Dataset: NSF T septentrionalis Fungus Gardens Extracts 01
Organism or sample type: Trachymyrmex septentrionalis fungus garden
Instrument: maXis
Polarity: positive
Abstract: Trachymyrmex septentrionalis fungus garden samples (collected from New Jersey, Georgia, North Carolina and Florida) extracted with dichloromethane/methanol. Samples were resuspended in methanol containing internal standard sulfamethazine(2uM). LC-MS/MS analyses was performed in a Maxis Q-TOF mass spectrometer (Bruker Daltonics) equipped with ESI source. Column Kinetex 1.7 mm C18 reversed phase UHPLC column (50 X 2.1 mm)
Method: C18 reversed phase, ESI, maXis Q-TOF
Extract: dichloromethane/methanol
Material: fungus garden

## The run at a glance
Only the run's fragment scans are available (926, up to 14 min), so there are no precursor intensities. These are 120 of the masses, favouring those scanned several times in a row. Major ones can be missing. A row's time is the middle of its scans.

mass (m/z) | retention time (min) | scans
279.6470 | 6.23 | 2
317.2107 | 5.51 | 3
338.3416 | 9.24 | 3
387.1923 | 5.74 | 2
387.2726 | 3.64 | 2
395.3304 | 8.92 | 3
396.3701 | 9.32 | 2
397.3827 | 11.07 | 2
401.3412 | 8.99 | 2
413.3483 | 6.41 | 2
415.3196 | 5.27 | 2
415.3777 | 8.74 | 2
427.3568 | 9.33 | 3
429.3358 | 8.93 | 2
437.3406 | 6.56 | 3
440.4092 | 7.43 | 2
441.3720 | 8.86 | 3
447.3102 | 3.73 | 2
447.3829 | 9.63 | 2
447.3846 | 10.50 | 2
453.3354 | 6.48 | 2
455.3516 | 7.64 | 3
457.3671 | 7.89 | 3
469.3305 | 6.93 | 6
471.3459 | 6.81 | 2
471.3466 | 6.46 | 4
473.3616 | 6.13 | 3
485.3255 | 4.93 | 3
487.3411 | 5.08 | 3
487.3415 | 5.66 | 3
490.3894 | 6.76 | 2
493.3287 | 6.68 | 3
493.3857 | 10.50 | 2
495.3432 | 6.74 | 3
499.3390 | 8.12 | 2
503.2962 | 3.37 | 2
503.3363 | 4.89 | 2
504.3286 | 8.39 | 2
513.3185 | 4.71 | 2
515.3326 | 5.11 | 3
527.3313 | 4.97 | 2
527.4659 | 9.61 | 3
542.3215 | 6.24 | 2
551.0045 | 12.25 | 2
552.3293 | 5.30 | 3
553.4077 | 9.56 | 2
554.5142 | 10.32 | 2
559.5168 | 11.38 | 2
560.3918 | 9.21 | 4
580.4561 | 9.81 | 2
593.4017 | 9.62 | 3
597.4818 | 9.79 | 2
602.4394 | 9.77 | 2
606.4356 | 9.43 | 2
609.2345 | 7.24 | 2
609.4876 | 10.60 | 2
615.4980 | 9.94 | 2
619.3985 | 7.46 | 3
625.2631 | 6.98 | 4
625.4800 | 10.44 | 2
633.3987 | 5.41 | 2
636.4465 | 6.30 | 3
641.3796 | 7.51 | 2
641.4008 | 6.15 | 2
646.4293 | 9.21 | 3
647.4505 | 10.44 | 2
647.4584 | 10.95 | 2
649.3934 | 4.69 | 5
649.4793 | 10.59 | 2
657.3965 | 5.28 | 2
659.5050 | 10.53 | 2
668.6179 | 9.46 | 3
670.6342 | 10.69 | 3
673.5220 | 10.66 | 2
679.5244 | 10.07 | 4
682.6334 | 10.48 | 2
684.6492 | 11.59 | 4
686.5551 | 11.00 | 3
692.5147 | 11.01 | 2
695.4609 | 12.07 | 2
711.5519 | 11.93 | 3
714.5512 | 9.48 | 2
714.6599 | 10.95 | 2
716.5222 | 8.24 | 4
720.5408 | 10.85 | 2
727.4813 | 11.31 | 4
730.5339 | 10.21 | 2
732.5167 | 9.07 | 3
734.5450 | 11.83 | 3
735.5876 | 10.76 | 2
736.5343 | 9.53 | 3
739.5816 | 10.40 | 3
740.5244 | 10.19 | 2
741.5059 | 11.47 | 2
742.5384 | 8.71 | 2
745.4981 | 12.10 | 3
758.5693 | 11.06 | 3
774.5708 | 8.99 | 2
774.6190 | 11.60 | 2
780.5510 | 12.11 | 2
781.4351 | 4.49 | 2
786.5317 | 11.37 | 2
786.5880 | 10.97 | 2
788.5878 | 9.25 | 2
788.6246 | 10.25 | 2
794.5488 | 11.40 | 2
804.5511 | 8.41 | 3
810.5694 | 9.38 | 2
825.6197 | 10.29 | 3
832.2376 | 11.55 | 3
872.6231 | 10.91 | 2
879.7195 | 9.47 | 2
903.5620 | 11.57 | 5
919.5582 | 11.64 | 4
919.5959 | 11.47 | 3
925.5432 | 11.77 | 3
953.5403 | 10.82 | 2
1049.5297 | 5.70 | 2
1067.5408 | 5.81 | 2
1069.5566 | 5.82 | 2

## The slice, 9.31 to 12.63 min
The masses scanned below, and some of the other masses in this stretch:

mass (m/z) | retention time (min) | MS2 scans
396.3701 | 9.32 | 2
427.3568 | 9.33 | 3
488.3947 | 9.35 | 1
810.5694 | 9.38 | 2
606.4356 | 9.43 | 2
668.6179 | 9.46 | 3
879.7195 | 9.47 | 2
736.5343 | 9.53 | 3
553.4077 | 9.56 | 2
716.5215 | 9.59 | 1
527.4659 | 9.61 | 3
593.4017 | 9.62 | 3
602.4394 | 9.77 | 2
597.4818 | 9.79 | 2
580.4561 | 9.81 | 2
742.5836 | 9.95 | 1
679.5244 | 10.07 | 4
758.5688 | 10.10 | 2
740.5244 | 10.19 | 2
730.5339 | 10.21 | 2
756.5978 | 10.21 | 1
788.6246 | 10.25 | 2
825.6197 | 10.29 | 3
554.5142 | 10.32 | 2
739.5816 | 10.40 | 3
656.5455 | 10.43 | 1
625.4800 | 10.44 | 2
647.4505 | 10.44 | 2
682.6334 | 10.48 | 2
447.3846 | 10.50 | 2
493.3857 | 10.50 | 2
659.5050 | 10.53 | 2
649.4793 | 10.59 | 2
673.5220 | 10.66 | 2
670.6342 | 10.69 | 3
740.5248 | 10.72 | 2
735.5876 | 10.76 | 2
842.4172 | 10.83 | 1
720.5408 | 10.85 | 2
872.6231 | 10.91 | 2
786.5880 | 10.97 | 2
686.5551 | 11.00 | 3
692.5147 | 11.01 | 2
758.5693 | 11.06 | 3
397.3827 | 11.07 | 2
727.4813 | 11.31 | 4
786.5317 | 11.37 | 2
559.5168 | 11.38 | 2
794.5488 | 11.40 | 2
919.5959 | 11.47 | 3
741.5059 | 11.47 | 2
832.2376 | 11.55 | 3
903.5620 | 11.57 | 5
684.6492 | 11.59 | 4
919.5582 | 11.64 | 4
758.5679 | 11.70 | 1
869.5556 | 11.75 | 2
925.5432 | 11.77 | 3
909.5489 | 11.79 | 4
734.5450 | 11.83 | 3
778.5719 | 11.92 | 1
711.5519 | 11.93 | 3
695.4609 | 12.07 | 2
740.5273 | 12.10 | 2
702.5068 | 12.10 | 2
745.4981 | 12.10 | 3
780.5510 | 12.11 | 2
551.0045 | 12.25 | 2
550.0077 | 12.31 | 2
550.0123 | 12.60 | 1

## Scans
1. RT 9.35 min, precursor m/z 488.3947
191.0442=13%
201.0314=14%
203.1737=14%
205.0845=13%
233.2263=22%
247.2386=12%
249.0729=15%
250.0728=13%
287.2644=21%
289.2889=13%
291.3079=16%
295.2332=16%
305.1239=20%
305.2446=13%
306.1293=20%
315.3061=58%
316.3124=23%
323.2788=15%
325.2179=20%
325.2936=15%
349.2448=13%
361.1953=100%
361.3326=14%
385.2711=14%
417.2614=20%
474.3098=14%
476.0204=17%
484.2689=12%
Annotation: Ion formula probably C27H54NO6+. Another ion of the same compound would help confirm this. Much of the strong signal is not assigned to this ion.

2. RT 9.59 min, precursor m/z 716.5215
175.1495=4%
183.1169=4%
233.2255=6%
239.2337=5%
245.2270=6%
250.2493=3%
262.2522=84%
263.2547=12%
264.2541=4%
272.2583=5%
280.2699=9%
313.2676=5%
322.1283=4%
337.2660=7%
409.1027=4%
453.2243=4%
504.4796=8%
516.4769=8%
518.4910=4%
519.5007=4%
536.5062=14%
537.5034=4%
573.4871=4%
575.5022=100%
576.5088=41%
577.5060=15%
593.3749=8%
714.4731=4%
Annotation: PE 34:2, C39H74NO8P, [M+H]+; phosphatidylethanolamine by its class-specific fragments. Only the total of carbons and double bonds is known.
Fragment ions:
  576.5088: C33H71NO4P+
  575.5022: C37H67O4+
  516.4769: C34H62NO2+
  272.2583: C16H34NO2+
  262.2522: C18H32N+
  245.2270: C18H29+
  233.2255: C17H29+
  183.1169: C14H15+

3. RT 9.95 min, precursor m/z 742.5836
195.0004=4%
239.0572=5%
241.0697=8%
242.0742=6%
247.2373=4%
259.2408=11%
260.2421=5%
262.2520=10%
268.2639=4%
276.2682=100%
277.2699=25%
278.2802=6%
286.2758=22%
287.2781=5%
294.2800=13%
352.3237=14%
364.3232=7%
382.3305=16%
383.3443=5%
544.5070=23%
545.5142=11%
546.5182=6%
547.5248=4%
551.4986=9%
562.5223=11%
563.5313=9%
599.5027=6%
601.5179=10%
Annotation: [M+H]+ of HexCer 36:2;O3, C42H79NO9.
Fragment ions:
  601.5179: C39H69O4+
  599.5027: C39H67O4+
  547.5248: C40H67+
  545.5142: C33H69O5+
  544.5070: C36H66NO2+
  382.3305: C23H44NO3+
  294.2800: C19H36NO+
  276.2682: C19H34N+
  268.2639: C17H34NO+
  262.2520: C18H32N+
  259.2408: C19H31+
  241.0697: C11H13O6+

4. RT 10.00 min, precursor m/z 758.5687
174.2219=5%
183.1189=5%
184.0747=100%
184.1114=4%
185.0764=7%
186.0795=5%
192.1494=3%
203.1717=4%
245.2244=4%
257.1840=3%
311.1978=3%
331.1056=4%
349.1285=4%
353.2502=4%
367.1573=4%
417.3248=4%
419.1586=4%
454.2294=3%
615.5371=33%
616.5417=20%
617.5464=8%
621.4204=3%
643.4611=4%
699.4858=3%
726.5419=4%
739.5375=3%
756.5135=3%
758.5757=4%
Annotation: The ion is C42H81NO8P+. Class: Glycerophospholipids.
Fragment ions:
  758.5757: precursor
  616.5417: C36H75NO4P+
  615.5371: C40H71O4+
  184.0747: C12H10NO+

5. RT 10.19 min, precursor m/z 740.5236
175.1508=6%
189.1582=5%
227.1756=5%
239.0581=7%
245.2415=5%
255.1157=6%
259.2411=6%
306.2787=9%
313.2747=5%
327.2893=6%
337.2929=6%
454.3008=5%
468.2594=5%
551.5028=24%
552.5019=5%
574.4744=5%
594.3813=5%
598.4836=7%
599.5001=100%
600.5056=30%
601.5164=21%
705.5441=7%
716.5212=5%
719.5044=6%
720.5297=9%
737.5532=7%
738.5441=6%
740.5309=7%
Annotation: PE 36:4, C41H74NO8P, [M+H]+; phosphatidylethanolamine by its class-specific fragments. Sum composition; the individual chains are not resolved.
Fragment ions:
  601.5164: C39H69O4+
  599.5001: C39H67O4+
  598.4836: C38H64NO4+
  551.5028: C35H67O4+
  327.2893: C20H39O3+
  313.2747: C19H37O3+
  306.2787: C20H36NO+
  259.2411: C19H31+
  255.1157: C20H15+

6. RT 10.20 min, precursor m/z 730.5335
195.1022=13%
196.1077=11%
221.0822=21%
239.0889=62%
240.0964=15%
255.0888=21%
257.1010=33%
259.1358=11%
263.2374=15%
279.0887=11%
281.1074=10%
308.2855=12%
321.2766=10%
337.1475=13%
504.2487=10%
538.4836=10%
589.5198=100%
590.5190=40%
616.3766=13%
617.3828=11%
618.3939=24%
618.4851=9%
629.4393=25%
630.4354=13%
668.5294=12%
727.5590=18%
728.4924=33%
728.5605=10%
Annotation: Lipid: PE 35:2 (C40H76NO8P, [M+H]+).
Fragment ions:
  629.4393: C34H64NO7P+•
  618.4851: C34H69NO6P+
  589.5198: C38H69O4+
  538.4836: C33H64NO4+
  263.2374: C18H31O+
  259.1358: C19H17N+•
  255.0888: C15H13NO3+•
  195.1022: C11H15O3+

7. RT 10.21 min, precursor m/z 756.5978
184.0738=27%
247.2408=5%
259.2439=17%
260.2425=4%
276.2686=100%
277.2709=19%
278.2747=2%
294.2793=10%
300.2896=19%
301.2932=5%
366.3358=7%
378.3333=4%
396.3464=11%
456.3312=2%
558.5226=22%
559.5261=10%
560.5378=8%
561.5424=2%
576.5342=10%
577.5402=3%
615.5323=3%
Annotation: Ion C43H82NO9+, likely [M+H]+ of C43H81NO9; structure open.
Fragment ions:
  576.5342: C37H70NO3+
  560.5378: C37H70NO2+
  558.5226: C37H68NO2+
  396.3464: C24H46NO3+
  366.3358: C23H44NO2+
  300.2896: C18H38NO2+
  294.2793: C19H36NO+
  276.2686: C19H34N+
  247.2408: C18H31+

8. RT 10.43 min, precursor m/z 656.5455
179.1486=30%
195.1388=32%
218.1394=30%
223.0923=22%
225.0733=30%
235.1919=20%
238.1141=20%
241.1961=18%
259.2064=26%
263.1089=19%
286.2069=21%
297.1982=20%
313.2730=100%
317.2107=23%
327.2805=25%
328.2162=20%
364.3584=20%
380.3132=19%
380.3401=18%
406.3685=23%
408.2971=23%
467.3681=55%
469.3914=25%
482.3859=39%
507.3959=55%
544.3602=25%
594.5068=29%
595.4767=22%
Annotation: Ion formula probably C38H74NO7+.

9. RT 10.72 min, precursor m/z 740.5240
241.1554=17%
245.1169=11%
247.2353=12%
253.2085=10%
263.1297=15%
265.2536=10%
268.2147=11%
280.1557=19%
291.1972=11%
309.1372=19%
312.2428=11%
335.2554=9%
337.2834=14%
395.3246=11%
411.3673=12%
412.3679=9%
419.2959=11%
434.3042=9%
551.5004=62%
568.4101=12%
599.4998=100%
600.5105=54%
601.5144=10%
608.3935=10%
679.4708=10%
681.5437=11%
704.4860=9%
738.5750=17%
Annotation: [M+H]+ of PE 36:4, C41H74NO8P (rule-based lipid annotation).
Fragment ions:
  679.4708: C39H68O7P+ (loss of C2H7NO)
  600.5105: C35H71NO4P+
  568.4101: C32H59NO5P+
  551.5004: C35H67O4+
  434.3042: C22H45NO5P+
  309.1372: C19H19NO3+•
  291.1972: C21H25N+•
  265.2536: C18H33O+
  263.1297: C18H17NO+•
  245.1169: C15H17O3+
  241.1554: C10H26O4P+

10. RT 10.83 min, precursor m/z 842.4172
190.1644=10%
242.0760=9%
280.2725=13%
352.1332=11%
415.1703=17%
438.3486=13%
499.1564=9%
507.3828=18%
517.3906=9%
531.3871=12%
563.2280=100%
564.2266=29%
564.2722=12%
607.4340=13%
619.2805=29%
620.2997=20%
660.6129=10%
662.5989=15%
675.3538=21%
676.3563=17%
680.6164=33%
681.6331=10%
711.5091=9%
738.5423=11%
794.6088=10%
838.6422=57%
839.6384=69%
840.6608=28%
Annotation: Ion formula probably C49H61O12+. The selected precursor is its M+1 isotope peak.

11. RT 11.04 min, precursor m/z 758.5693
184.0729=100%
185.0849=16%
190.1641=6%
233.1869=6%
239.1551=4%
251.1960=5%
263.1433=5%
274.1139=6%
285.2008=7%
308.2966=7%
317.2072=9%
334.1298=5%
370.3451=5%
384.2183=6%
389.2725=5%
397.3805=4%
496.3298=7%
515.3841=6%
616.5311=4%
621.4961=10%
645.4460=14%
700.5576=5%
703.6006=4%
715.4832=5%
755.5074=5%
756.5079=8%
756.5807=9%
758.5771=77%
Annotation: PC 34:2, C42H80NO8P, [M+H]+; phosphatidylcholine by its class-specific fragments.
Fragment ions:
  758.5771: precursor
  645.4460: C35H66O8P+
  616.5311: C39H70NO4+
  515.3841: C29H56O5P+
  384.2183: C23H30NO4+
  370.3451: C26H44N+
  263.1433: C19H19O+
  184.0729: C5H15NO4P+

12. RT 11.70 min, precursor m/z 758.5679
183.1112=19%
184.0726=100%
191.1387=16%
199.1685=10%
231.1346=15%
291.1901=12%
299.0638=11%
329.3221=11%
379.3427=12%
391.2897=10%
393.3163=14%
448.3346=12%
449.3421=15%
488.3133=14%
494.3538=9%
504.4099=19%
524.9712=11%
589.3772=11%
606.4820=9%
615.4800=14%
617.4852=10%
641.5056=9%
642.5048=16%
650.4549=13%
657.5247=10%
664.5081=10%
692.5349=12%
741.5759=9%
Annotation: Lipid: PC 34:2 (C42H80NO8P, [M+H]+). Sum composition; the individual chains are not resolved.
Fragment ions:
  664.5081: C39H71NO5P+
  657.5247: C41H72NO3P+•
  642.5048: C33H73NO8P+
  641.5056: C41H70O3P+
  488.3133: C25H47NO6P+
  393.3163: C28H41O+
  199.1685: C12H23O2+
  184.0726: C5H15NO4P+

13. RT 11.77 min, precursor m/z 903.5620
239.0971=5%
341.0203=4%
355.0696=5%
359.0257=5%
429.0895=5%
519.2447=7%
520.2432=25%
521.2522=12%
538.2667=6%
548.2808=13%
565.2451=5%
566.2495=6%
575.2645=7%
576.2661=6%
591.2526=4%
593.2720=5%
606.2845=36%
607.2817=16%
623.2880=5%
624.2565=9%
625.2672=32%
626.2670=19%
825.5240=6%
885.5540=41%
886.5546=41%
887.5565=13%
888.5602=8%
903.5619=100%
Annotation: Ion formula probably C55H75N4O7+. Class: Tetrapyrroles and derivatives.
Fragment ions:
  903.5619: precursor
  885.5540: C55H73N4O6+ (loss of H2O)
  825.5240: C50H71N3O7+•
  625.2672: C35H37N4O7+
  624.2565: C35H36N4O7+•
  623.2880: C36H39N4O6+
  607.2817: C37H39N2O6+
  606.2845: C38H40NO6+
  575.2645: C35H35N4O4+
  566.2495: C33H34N4O5+•
  565.2451: C33H33N4O5+
  548.2808: C36H38NO4+
  538.2667: C30H38N2O7+•
  520.2432: C29H34N3O6+
  355.0696: C21H11N2O4+
Candidates for C55H74N4O7 [M+H]+, with the chance of each:
  C=Cc1c(C)c2cc3nc(c4c5nc(cc6[nH]c(cc1[nH]2)c(C)c6CC)C(C)=C5C(=O)OC4(O)C(=O)OC)C(CCC(=O)OCC=C(C)CCCC(C)CCCC(C)CCCC(C)C)C3C (23%)
  CCC1=C(C)C2=NC1=CC1=C(C)C3=C(O)C(O)(C(=O)OC)C(=C4NC(=CC5=NC(=C2)C(C(C)=O)=C5C)C(C)C4CCC(=O)OCC=C(C)CCCC(C)CCCC(C)CCCC(C)C)C3=N1 (10%)
  C=Cc1c(C)c2cc3nc(c4c5nc(cc6[nH]c(cc1[nH]2)c(C)c6CC)C(C)=C5C1(O)OOC41C(=O)OC)C(CCC(=O)OCC=C(C)CCCC(C)CCCC(C)CCCC(C)C)C3C (4%)
  something else (63%)

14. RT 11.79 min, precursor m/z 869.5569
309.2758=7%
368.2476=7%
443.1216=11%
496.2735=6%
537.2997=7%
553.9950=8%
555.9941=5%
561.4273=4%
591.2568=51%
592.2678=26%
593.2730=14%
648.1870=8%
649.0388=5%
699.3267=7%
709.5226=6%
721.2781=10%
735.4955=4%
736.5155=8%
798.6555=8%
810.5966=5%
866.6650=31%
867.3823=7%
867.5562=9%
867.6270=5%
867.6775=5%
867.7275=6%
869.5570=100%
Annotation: Ion formula probably C55H73N4O5+.

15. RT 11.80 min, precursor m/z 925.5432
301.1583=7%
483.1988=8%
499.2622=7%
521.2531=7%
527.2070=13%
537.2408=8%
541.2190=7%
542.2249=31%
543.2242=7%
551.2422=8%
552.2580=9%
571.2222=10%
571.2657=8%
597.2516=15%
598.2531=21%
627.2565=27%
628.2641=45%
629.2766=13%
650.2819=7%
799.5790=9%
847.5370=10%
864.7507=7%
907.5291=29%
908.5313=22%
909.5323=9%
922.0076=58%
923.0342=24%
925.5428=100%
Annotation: Ion formula probably C55H74N4NaO7+. This scan alone may not settle the call.
Fragment ions:
  925.5428: precursor
  650.2819: C36H41N3NaO7+
  629.2766: C38H37N4O5+
  628.2641: C38H39NNaO6+
  627.2565: C36H36N4NaO5+
  542.2249: C29H33N3NaO6+
  483.1988: C26H28N4NaO4+
  301.1583: C22H21O+

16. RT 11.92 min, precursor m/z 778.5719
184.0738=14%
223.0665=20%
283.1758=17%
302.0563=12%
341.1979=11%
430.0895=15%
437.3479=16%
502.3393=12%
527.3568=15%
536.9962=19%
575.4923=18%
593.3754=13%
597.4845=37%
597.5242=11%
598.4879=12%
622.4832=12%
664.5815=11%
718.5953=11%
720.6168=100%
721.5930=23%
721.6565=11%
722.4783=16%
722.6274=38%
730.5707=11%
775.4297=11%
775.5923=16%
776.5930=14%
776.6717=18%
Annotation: Ion formula probably C45H81NO7P+. This scan alone may not settle the call.

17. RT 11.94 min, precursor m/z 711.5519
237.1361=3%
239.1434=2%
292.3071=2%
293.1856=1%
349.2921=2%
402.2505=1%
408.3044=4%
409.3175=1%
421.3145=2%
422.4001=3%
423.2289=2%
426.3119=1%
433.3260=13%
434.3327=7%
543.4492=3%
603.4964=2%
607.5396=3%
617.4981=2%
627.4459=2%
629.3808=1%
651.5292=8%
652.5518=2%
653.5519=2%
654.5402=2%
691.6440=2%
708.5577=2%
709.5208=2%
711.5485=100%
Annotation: Formula candidates: C40H75N2O8+ 0.16. Losses from the precursor: C2H4O2 to 651.5292.

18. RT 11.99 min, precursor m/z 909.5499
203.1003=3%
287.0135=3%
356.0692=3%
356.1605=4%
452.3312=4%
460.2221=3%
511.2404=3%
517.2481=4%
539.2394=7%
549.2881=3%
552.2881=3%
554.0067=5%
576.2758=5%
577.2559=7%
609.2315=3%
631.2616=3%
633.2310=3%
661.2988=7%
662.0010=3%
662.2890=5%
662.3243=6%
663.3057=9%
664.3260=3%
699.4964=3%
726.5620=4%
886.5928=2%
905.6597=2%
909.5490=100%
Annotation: Ion formula probably C55H74N4NaO6+. Another ion of the same compound would help confirm this.
Fragment ions:
  909.5490: precursor
  726.5620: C52H72NO+
  663.3057: C43H44NaO5+
  631.2616: C36H38N3NaO6+•
  576.2758: C37H38NO5+
  452.3312: C33H42N+
  287.0135: C10H6N3NaO6+•
  203.1003: C6H16N2NaO4+

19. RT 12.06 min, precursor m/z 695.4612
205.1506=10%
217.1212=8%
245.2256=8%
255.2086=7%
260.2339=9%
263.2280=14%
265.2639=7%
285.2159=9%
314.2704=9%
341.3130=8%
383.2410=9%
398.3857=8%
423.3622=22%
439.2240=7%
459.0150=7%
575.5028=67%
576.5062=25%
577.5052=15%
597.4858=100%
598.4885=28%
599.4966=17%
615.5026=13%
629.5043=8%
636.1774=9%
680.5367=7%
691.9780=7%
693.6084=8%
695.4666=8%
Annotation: Ion C37H69NaO8P+, likely [M+Na]+ of C37H69O8P; structure open. Class: Glycerophospholipids.
Fragment ions:
  695.4666: precursor
  597.4858: C37H66NaO4+ (loss of H3PO4)
  575.5028: C35H68NaO4+
  245.2256: C18H29+
  217.1212: C14H17O2+

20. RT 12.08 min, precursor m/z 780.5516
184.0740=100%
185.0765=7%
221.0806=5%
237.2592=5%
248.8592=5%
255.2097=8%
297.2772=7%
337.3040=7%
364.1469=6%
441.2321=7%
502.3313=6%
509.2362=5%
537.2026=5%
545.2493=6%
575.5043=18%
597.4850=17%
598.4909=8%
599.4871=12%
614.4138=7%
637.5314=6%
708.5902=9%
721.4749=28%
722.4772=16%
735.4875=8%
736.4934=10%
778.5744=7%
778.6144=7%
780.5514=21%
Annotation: Probably PC 36:5, C44H78NO8P, as [M+H]+.
Fragment ions:
  780.5514: precursor
  736.4934: C41H71NO8P+ (loss of C3H8)
  722.4772: C40H69NO8P+ (loss of C4H10)
  637.5314: C39H74O4P+
  575.5043: C37H67O4+
  297.2772: C19H37O2+
  255.2097: C19H27+
  221.0806: C12H13O4+
  184.0740: C5H15NO4P+

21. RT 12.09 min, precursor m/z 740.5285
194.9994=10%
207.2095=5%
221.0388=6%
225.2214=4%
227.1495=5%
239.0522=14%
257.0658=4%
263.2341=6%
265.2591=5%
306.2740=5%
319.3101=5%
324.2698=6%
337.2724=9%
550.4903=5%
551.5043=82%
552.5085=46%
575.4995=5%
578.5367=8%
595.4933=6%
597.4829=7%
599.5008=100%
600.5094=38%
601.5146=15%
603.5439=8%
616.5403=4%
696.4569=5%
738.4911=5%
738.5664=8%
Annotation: Ion formula probably C37H70N7O8+. The call may need more than this one scan.
Fragment ions:
  578.5367: C34H68N5O2+
  552.5085: C33H66N3O3+
  550.4903: C28H64N5O5+
  324.2698: C23H34N+
  319.3101: C21H39N2+
  306.2740: C15H36N3O3+
  239.0522: C7H7N6O4+
  227.1495: C10H19N4O2+
  225.2214: C15H29O+

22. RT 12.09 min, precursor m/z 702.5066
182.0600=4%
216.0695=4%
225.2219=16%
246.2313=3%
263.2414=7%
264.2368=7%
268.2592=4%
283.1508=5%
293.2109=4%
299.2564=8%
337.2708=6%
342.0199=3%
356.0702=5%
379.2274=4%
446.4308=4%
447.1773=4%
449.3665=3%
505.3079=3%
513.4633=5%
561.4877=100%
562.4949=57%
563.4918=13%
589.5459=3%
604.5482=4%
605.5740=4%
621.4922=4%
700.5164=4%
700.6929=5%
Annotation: [M+H]+ of PE 33:2, C38H72NO8P (rule-based lipid annotation). Only the total of carbons and double bonds is known.
Fragment ions:
  562.4949: C32H69NO4P+
  561.4877: C36H65O4+
  299.2564: C18H35O3+
  225.2219: C15H29O+
  182.0600: C12H8NO+

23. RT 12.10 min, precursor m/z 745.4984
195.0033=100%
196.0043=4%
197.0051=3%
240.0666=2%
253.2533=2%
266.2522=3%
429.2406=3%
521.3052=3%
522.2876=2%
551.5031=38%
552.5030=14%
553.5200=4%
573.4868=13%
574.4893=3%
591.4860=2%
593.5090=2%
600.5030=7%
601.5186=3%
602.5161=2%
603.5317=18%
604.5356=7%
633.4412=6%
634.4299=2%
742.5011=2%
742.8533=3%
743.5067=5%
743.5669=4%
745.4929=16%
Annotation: Ion C38H75NaO10P+, likely [M+Na]+ of C38H75O10P; structure open. Class: Glycerophospholipids.
Fragment ions:
  745.4929: precursor
  603.5317: C37H72NaO4+
  195.0033: C3H9NaO6P+

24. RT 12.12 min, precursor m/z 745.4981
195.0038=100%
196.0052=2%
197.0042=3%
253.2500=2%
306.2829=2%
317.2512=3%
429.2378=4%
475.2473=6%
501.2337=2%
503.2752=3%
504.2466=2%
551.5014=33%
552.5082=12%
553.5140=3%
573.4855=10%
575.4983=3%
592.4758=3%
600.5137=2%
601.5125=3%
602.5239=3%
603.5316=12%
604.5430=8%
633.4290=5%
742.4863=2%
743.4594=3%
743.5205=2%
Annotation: The ion is C38H75NaO10P+. This scan alone may not settle the call.

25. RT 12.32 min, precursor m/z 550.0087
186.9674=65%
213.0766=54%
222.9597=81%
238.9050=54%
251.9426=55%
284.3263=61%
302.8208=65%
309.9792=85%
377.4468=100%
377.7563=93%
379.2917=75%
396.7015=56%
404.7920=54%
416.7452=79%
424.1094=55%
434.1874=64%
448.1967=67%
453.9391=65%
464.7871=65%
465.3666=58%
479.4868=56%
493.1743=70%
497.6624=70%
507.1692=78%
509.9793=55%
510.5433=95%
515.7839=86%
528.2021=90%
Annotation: Likely inorganic or metal-containing ion.

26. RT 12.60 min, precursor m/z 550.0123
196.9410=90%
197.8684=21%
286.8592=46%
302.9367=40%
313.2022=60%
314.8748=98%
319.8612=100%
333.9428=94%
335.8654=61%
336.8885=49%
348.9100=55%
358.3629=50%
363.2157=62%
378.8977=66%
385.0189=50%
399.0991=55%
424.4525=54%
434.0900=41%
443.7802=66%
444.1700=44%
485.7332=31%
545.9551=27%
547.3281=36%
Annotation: Likely inorganic or metal-containing ion.

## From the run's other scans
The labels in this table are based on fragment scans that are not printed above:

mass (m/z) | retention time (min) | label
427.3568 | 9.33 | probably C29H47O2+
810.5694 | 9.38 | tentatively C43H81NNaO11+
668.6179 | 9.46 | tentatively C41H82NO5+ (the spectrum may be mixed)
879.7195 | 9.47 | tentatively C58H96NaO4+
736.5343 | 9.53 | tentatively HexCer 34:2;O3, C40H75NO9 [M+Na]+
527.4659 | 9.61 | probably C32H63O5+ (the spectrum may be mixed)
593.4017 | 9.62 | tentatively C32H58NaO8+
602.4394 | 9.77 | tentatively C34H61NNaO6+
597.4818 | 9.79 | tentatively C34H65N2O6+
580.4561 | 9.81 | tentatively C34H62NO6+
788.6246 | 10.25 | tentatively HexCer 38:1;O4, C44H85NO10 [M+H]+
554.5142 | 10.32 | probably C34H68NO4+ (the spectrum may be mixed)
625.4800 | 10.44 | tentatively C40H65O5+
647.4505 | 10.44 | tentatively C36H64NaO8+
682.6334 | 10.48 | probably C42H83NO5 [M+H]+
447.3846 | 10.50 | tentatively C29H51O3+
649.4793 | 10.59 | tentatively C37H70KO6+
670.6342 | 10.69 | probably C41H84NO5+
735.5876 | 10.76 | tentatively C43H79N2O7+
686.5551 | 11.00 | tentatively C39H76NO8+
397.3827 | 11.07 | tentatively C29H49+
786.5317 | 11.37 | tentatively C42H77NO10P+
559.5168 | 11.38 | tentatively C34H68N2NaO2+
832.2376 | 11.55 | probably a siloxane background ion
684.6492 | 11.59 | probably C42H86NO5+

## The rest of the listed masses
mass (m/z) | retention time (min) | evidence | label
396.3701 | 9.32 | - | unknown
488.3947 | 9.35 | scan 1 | tentatively C27H54NO6+ (the spectrum may be mixed)
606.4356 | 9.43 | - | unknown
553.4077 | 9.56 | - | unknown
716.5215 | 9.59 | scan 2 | PE 34:2, C39H74NO8P [M+H]+
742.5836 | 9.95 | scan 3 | HexCer 36:2;O3, C42H79NO9 [M+H]+
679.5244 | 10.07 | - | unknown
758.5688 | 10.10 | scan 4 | C42H81NO8P+
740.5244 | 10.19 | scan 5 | PE 36:4, C41H74NO8P [M+H]+
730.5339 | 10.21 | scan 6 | PE 35:2, C40H76NO8P [M+H]+
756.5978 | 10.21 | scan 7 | probably C43H81NO9 [M+H]+
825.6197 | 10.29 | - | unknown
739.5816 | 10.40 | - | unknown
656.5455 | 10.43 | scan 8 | tentatively C38H74NO7+
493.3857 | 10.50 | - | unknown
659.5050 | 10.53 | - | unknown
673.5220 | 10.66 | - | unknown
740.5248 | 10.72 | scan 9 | PE 36:4, C41H74NO8P [M+H]+
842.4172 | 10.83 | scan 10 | perhaps an isotope peak of C49H61O12+
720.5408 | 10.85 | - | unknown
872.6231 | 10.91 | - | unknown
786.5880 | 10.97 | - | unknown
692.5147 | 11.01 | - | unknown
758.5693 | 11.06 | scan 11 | PC 34:2, C42H80NO8P [M+H]+
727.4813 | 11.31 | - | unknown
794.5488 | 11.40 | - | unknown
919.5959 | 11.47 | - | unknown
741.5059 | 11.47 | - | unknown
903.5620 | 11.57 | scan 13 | tentatively C55H75N4O7+
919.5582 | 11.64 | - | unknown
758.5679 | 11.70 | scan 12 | PC 34:2, C42H80NO8P [M+H]+
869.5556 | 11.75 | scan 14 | tentatively C55H73N4O5+
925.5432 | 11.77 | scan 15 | tentatively C55H74N4NaO7+
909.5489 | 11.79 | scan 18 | tentatively C55H74N4NaO6+
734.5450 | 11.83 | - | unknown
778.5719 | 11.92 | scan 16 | tentatively C45H81NO7P+
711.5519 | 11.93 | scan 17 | unknown
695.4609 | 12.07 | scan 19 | probably C37H69O8P [M+Na]+
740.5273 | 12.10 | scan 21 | tentatively C37H70N7O8+
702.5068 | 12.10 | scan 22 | PE 33:2, C38H72NO8P [M+H]+
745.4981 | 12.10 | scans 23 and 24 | probably C38H75O10P [M+Na]+
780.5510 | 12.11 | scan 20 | likely PC 36:5, C44H78NO8P [M+H]+
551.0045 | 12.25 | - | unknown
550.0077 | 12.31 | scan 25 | probably an inorganic or metal-containing ion
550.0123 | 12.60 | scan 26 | probably an inorganic or metal-containing ion